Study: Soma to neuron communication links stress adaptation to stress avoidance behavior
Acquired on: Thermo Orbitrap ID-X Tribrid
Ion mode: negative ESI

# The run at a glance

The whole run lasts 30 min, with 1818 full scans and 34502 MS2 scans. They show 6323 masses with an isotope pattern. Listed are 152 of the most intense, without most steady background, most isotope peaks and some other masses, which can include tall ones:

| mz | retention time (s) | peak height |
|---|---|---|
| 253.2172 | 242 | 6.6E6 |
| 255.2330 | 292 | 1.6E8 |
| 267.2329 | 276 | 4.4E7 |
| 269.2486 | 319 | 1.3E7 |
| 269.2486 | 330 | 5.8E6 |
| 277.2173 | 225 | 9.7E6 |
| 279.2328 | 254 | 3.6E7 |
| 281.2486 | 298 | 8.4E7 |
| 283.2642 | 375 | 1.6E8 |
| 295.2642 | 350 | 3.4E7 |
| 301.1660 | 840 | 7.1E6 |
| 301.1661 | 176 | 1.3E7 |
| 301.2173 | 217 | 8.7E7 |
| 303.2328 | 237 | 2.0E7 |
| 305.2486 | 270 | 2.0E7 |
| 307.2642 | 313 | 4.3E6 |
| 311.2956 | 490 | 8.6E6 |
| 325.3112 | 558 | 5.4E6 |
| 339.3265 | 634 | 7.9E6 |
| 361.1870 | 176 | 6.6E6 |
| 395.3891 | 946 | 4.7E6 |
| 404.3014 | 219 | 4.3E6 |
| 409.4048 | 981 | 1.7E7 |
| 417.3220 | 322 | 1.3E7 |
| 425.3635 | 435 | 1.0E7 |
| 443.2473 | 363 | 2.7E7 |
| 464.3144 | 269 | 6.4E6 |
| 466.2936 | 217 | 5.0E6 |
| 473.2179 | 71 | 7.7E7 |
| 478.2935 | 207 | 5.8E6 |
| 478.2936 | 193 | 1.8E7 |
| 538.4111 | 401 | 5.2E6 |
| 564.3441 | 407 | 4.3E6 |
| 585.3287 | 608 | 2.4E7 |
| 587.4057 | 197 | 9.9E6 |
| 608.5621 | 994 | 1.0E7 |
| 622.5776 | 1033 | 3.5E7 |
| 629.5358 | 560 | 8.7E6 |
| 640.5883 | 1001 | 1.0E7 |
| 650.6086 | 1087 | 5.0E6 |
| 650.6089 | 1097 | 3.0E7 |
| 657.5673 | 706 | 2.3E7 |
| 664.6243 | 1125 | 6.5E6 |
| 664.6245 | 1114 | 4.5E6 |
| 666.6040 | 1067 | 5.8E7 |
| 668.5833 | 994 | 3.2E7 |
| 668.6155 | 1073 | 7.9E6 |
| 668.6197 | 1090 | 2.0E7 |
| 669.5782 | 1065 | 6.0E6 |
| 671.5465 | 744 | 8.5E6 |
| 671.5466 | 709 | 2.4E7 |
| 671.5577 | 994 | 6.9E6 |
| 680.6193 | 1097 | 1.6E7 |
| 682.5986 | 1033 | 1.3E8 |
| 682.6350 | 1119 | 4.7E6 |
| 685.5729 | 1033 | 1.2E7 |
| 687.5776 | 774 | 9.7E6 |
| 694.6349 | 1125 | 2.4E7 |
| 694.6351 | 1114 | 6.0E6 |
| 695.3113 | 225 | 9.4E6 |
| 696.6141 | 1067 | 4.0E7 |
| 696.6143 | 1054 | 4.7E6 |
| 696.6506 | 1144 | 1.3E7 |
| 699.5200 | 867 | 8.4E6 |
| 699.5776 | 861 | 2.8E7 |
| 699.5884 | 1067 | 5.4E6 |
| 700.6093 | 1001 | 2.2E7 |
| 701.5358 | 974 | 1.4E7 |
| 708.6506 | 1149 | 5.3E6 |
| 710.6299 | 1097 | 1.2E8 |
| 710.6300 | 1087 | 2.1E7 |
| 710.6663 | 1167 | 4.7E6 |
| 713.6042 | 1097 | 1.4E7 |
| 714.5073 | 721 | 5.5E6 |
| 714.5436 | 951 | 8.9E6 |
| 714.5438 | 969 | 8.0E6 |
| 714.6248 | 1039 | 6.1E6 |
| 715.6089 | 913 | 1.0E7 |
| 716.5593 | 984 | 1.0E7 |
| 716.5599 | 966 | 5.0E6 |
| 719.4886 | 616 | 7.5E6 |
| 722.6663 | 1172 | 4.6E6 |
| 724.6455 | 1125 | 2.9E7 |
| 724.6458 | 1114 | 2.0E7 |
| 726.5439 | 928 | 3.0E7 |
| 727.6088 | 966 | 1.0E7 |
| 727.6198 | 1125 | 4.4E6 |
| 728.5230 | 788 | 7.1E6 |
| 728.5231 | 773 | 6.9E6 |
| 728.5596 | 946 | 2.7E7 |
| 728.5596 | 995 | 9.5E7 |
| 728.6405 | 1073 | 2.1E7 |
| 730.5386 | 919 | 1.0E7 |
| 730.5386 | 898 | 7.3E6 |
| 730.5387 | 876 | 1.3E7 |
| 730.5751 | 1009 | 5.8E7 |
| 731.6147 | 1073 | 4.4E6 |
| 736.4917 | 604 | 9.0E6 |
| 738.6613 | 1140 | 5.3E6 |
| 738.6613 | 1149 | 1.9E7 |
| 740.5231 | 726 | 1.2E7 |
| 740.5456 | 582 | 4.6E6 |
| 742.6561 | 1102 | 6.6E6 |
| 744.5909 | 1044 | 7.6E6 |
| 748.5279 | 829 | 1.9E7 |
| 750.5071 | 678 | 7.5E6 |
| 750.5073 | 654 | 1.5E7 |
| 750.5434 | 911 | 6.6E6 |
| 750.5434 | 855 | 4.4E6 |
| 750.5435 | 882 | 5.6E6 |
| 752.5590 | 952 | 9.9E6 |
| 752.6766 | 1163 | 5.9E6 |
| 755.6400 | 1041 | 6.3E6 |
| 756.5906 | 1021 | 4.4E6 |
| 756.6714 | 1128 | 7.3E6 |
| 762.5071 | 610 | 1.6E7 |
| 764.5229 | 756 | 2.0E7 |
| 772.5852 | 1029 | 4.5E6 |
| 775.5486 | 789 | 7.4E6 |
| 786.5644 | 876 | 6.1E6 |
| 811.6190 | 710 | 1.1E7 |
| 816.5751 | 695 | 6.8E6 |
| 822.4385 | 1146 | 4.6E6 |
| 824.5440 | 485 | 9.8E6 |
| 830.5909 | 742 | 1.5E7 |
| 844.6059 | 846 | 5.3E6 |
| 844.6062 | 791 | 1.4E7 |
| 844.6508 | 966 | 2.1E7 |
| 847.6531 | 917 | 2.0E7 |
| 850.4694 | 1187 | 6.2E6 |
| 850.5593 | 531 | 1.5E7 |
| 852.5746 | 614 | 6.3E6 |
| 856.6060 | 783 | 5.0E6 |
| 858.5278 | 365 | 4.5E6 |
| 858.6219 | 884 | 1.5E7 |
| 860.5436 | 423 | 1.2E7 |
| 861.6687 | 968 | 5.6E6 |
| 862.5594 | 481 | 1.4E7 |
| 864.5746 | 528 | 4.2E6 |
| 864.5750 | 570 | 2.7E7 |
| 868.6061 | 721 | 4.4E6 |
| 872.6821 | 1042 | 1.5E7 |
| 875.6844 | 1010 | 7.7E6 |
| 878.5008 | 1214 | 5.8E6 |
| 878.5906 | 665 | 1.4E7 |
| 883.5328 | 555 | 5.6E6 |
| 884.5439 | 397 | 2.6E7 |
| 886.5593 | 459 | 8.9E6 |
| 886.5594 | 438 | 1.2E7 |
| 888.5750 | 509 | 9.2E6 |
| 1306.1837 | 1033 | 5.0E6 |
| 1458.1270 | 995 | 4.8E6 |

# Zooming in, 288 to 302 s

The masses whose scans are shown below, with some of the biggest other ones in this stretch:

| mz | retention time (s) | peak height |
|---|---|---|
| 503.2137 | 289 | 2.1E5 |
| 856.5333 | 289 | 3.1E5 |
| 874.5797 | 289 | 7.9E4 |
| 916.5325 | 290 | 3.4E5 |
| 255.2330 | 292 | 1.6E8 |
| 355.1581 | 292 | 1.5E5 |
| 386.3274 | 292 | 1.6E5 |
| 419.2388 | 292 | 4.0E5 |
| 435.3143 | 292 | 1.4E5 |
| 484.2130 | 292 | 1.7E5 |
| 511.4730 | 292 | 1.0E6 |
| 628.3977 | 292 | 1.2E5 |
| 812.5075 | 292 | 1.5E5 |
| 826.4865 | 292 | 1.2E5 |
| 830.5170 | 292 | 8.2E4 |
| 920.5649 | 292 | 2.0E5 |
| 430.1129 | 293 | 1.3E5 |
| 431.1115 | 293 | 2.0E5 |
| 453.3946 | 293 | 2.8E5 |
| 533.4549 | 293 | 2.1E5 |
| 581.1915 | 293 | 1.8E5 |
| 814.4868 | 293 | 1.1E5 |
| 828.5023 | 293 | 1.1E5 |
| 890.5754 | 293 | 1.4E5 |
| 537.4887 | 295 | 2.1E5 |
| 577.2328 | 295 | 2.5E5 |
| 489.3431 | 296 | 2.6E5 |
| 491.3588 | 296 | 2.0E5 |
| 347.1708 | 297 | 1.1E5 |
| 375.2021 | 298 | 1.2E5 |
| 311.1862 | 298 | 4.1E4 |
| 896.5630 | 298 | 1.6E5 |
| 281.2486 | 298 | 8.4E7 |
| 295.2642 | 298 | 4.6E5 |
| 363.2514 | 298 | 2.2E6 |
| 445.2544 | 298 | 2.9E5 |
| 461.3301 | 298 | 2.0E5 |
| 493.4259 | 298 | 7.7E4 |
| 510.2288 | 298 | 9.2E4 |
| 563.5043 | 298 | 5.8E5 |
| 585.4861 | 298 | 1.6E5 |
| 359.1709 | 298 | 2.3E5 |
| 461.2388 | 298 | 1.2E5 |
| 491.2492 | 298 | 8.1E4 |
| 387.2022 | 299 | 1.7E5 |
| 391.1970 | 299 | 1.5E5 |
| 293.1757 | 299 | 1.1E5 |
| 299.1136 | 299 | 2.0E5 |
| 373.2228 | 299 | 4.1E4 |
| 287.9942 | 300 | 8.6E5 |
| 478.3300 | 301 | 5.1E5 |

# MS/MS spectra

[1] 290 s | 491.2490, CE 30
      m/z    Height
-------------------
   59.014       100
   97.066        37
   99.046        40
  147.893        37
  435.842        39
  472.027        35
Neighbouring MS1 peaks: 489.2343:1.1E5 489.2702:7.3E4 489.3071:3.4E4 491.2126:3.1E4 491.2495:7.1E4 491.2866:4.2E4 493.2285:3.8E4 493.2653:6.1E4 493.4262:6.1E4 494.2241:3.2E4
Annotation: Best ion formula, uncertain: C23H39O11-. A better scan would help confirm this. The spectrum may be mixed.
Assigned peaks: m/z 99.046 C5H7O2-; m/z 97.066 C6H9O-; m/z 59.014 C2H3O2-

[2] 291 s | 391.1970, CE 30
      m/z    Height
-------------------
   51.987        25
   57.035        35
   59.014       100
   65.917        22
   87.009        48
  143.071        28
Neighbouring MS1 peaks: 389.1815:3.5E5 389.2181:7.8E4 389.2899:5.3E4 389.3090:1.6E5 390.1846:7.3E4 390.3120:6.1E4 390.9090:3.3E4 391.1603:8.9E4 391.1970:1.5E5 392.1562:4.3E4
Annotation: The ion is C18H31O9-.
Assigned peaks: m/z 143.071 C7H11O3-; m/z 87.009 C3H3O3-; m/z 59.014 C2H3O2-; m/z 57.035 C3H5O-

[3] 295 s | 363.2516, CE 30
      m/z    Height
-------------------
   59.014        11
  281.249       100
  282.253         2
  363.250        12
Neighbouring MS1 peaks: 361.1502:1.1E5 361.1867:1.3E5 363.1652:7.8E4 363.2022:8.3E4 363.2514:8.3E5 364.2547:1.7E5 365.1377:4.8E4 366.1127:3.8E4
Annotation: The ion is C20H36NaO4-. Another ion of the same compound would help confirm this.
Assigned peaks: m/z 363.250 C20H36NaO4- (precursor); m/z 281.249 C18H33O2- (C2H3NaO2 lost); m/z 59.014 C2H3O2-

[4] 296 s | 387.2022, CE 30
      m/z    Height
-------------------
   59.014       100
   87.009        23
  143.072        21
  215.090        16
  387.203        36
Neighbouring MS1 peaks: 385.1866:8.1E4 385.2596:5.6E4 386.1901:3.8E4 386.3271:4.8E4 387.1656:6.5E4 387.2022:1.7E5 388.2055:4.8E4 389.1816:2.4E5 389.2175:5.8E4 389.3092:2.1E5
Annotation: Best ion formula, uncertain: C19H31O8-.
Assigned peaks: m/z 387.203 C19H31O8- (precursor); m/z 143.072 C7H11O3-; m/z 87.009 C3H3O3-; m/z 59.014 C2H3O2-

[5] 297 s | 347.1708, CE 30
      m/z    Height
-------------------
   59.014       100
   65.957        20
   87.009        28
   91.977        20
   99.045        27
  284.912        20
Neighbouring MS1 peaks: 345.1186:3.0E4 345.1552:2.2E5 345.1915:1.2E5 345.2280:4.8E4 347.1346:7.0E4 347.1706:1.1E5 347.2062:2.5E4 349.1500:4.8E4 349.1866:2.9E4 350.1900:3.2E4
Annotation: The ion is C16H27O8-.
Assigned peaks: m/z 99.045 C5H7O2-; m/z 87.009 C3H3O3-; m/z 59.014 C2H3O2-

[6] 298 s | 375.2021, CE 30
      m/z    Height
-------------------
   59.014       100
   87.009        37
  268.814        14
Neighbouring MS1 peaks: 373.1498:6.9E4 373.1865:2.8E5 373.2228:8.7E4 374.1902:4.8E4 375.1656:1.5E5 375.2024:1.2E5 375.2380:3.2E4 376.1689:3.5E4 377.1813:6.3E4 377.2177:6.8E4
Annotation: The ion is C18H31O8-.
Assigned peaks: m/z 87.009 C3H3O3-; m/z 59.014 C2H3O2-

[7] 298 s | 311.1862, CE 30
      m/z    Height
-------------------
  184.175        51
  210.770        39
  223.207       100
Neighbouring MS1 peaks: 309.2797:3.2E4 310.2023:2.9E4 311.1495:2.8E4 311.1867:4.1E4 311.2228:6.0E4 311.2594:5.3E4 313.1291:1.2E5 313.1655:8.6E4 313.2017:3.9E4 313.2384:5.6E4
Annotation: The ion is C17H27O5-.
Assigned peaks: m/z 223.207 C15H27O- (C2O4 lost)

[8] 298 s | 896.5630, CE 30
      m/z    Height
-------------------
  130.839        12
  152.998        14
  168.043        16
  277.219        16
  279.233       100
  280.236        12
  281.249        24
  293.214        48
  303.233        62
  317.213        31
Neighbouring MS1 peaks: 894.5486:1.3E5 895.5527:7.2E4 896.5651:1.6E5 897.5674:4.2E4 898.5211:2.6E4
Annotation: Best ion formula, uncertain: C48H83NO12P-. A better scan would help confirm this.
Assigned peaks: m/z 317.213 C20H29O3-; m/z 303.233 C20H31O2-; m/z 293.214 C21H27N-•; m/z 281.249 C18H33O2-; m/z 279.233 C18H31O2-; m/z 168.043 C4H11NO4P-

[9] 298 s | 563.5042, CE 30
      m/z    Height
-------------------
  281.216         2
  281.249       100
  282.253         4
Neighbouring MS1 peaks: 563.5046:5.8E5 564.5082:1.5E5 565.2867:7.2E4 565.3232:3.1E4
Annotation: The ion is C36H67O4-. Class: Fatty Acyls.
Assigned peaks: m/z 281.249 C18H33O2-

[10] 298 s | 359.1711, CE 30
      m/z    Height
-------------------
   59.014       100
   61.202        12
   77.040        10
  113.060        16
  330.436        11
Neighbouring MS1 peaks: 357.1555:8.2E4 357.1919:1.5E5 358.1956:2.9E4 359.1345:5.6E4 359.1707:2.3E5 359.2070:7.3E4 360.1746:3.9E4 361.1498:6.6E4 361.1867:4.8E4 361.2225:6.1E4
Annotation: The ion is C17H27O8-.
Assigned peaks: m/z 113.060 C6H9O2-; m/z 77.040 C6H5-; m/z 59.014 C2H3O2-

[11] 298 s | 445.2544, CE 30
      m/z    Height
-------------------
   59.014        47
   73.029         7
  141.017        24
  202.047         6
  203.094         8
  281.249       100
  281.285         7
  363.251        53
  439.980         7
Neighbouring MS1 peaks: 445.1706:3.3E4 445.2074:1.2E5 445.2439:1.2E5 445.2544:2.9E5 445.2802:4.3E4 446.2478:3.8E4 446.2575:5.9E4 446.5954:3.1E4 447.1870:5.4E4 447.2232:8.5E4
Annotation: Unassigned. The spectrum may be mixed.

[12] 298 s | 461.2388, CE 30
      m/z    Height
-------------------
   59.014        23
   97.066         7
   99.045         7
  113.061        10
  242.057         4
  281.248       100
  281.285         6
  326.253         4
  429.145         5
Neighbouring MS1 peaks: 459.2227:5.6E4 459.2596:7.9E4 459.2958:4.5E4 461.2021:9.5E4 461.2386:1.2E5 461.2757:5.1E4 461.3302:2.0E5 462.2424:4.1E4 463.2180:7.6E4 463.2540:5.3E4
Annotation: Best ion formula, uncertain: C22H37O10-. Another ion of the same compound would help confirm this. The spectrum may be mixed.
Assigned peaks: m/z 281.248 C18H33O2-; m/z 113.061 C6H9O2-; m/z 99.045 C5H7O2-; m/z 97.066 C6H9O-; m/z 59.014 C2H3O2-

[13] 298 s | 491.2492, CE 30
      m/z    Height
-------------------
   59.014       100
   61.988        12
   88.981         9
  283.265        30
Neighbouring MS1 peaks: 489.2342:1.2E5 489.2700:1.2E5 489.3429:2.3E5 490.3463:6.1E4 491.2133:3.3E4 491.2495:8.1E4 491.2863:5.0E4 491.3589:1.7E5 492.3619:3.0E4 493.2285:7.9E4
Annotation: Best ion formula, uncertain: C23H39O11-. A better scan would help confirm this. The spectrum may be mixed.
Assigned peaks: m/z 59.014 C2H3O2-

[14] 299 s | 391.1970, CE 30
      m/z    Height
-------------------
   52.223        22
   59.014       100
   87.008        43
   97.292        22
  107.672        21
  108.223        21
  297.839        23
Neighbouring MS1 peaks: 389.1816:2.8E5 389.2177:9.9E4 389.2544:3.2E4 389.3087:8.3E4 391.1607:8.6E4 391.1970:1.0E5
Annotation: Best ion formula, uncertain: C18H31O9-.
Assigned peaks: m/z 87.008 C3H3O3-; m/z 59.014 C2H3O2-

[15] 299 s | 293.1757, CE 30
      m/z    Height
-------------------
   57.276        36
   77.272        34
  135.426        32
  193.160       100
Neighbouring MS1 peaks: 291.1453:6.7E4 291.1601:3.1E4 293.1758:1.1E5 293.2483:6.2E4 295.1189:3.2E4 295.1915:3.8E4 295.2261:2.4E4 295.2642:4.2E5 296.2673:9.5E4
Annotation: The ion is C17H25O4-. A better scan would help confirm this.

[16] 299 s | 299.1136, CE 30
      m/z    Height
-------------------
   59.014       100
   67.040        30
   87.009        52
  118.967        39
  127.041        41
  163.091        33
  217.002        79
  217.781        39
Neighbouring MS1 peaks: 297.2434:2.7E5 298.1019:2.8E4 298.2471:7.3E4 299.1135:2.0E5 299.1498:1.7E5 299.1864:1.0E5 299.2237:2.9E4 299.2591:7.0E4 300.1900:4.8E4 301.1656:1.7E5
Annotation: The ion is C14H19O7-. A better scan would help confirm this. The spectrum may be mixed.

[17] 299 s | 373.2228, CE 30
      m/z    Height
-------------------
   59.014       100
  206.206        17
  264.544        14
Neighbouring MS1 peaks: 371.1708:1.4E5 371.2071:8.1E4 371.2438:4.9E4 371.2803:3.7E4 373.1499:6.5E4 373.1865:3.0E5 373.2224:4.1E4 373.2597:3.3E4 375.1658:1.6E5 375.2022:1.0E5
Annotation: The ion is C19H33O7-. A better scan would help confirm this. The spectrum may be mixed.
Assigned peaks: m/z 59.014 C2H3O2-

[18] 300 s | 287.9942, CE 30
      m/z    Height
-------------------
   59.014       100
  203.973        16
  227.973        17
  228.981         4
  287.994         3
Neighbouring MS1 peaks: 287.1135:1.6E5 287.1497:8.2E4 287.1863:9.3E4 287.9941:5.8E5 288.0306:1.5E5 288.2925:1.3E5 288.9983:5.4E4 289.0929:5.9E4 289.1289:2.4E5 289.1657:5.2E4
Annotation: Mass differences fit C2H4O2 to 227.973. Formula candidates: C8H8N3O5P2-, score 0.80; C6H11NO8PS-, score 0.12. Top candidate: [M-H]- of C8H9N3O5P2. If C8H8N3O5P2-: assigned ions: 227.973 C6H4N3O3P2-, 203.973 C4H4N3O3P2-, 59.014 C2H3O2-.

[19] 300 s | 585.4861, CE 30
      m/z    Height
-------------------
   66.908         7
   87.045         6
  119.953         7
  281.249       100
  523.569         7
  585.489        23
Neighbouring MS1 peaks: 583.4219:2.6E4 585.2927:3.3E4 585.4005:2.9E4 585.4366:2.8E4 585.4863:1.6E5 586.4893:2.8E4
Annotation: The ion is C36H66NaO4-. Another ion of the same compound would help confirm this.
Assigned peaks: m/z 585.489 C36H66NaO4- (precursor); m/z 281.249 C18H33O2-; m/z 87.045 C4H7O2-

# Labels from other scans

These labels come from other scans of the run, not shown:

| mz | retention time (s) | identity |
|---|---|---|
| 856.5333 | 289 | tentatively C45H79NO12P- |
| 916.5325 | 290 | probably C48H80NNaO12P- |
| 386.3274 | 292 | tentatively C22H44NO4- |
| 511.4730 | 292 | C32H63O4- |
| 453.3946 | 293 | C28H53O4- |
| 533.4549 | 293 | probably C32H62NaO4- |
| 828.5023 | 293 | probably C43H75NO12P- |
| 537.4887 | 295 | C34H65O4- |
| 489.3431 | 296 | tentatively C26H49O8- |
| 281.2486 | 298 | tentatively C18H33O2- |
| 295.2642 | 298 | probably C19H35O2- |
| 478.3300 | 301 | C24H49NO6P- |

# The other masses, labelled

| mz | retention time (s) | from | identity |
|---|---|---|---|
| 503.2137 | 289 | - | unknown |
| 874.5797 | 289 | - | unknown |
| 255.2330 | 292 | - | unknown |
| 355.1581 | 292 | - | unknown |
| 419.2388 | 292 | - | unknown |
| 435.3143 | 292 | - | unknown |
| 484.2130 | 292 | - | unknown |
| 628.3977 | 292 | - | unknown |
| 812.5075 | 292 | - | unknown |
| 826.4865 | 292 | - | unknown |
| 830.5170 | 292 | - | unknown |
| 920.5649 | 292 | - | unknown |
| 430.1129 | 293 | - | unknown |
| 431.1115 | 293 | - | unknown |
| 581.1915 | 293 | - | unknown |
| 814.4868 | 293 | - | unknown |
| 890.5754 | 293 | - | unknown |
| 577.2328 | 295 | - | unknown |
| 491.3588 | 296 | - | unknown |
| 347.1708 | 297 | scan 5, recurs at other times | C16H27O8- (perhaps background, or a peak's tail) |
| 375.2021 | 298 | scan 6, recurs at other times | C18H31O8- (perhaps background, or a peak's tail) |
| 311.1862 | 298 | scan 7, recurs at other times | C17H27O5- (perhaps background, or a peak's tail) |
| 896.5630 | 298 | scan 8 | tentatively C48H83NO12P- |
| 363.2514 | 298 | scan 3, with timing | probably [M-H+CH3COONa]- of the molecule that gives 281.2486 (tentatively C18H34O2) |
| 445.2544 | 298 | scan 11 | unknown |
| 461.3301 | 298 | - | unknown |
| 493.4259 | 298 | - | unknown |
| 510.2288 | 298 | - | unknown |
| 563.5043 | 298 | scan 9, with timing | probably [2M-H]- of the molecule that gives 281.2486 (tentatively C18H34O2) |
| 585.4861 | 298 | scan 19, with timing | probably [2M+Na-2H]- of the molecule that gives 281.2486 (tentatively C18H34O2) |
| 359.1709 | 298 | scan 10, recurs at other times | C17H27O8- (perhaps background, or a peak's tail) |
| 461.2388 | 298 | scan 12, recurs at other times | tentatively C22H37O10- (the spectrum may be mixed) (perhaps background, or a peak's tail) |
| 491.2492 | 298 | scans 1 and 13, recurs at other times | tentatively C23H39O11- (the spectrum may be mixed) (perhaps background, or a peak's tail) |
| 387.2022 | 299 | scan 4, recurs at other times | tentatively C19H31O8- (perhaps background, or a peak's tail) |
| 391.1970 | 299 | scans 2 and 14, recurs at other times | C18H31O9- (perhaps background, or a peak's tail) |
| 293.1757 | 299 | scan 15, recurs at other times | probably C17H25O4- (perhaps background, or a peak's tail) |
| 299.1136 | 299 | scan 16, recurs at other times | probably C14H19O7- (the spectrum may be mixed) (perhaps background, or a peak's tail) |
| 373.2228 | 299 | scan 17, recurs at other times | probably C19H33O7- (the spectrum may be mixed) (perhaps background, or a peak's tail) |
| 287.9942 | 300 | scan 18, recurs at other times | unknown (perhaps background, or a peak's tail) |

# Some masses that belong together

- At 298 s, 4 masses probably come from one molecule, C18H34O2: 281.2486 [M-H]-, 363.2514 [M-H+CH3COONa]-, 563.5043 [2M-H]- and 585.4861 [2M+Na-2H]-.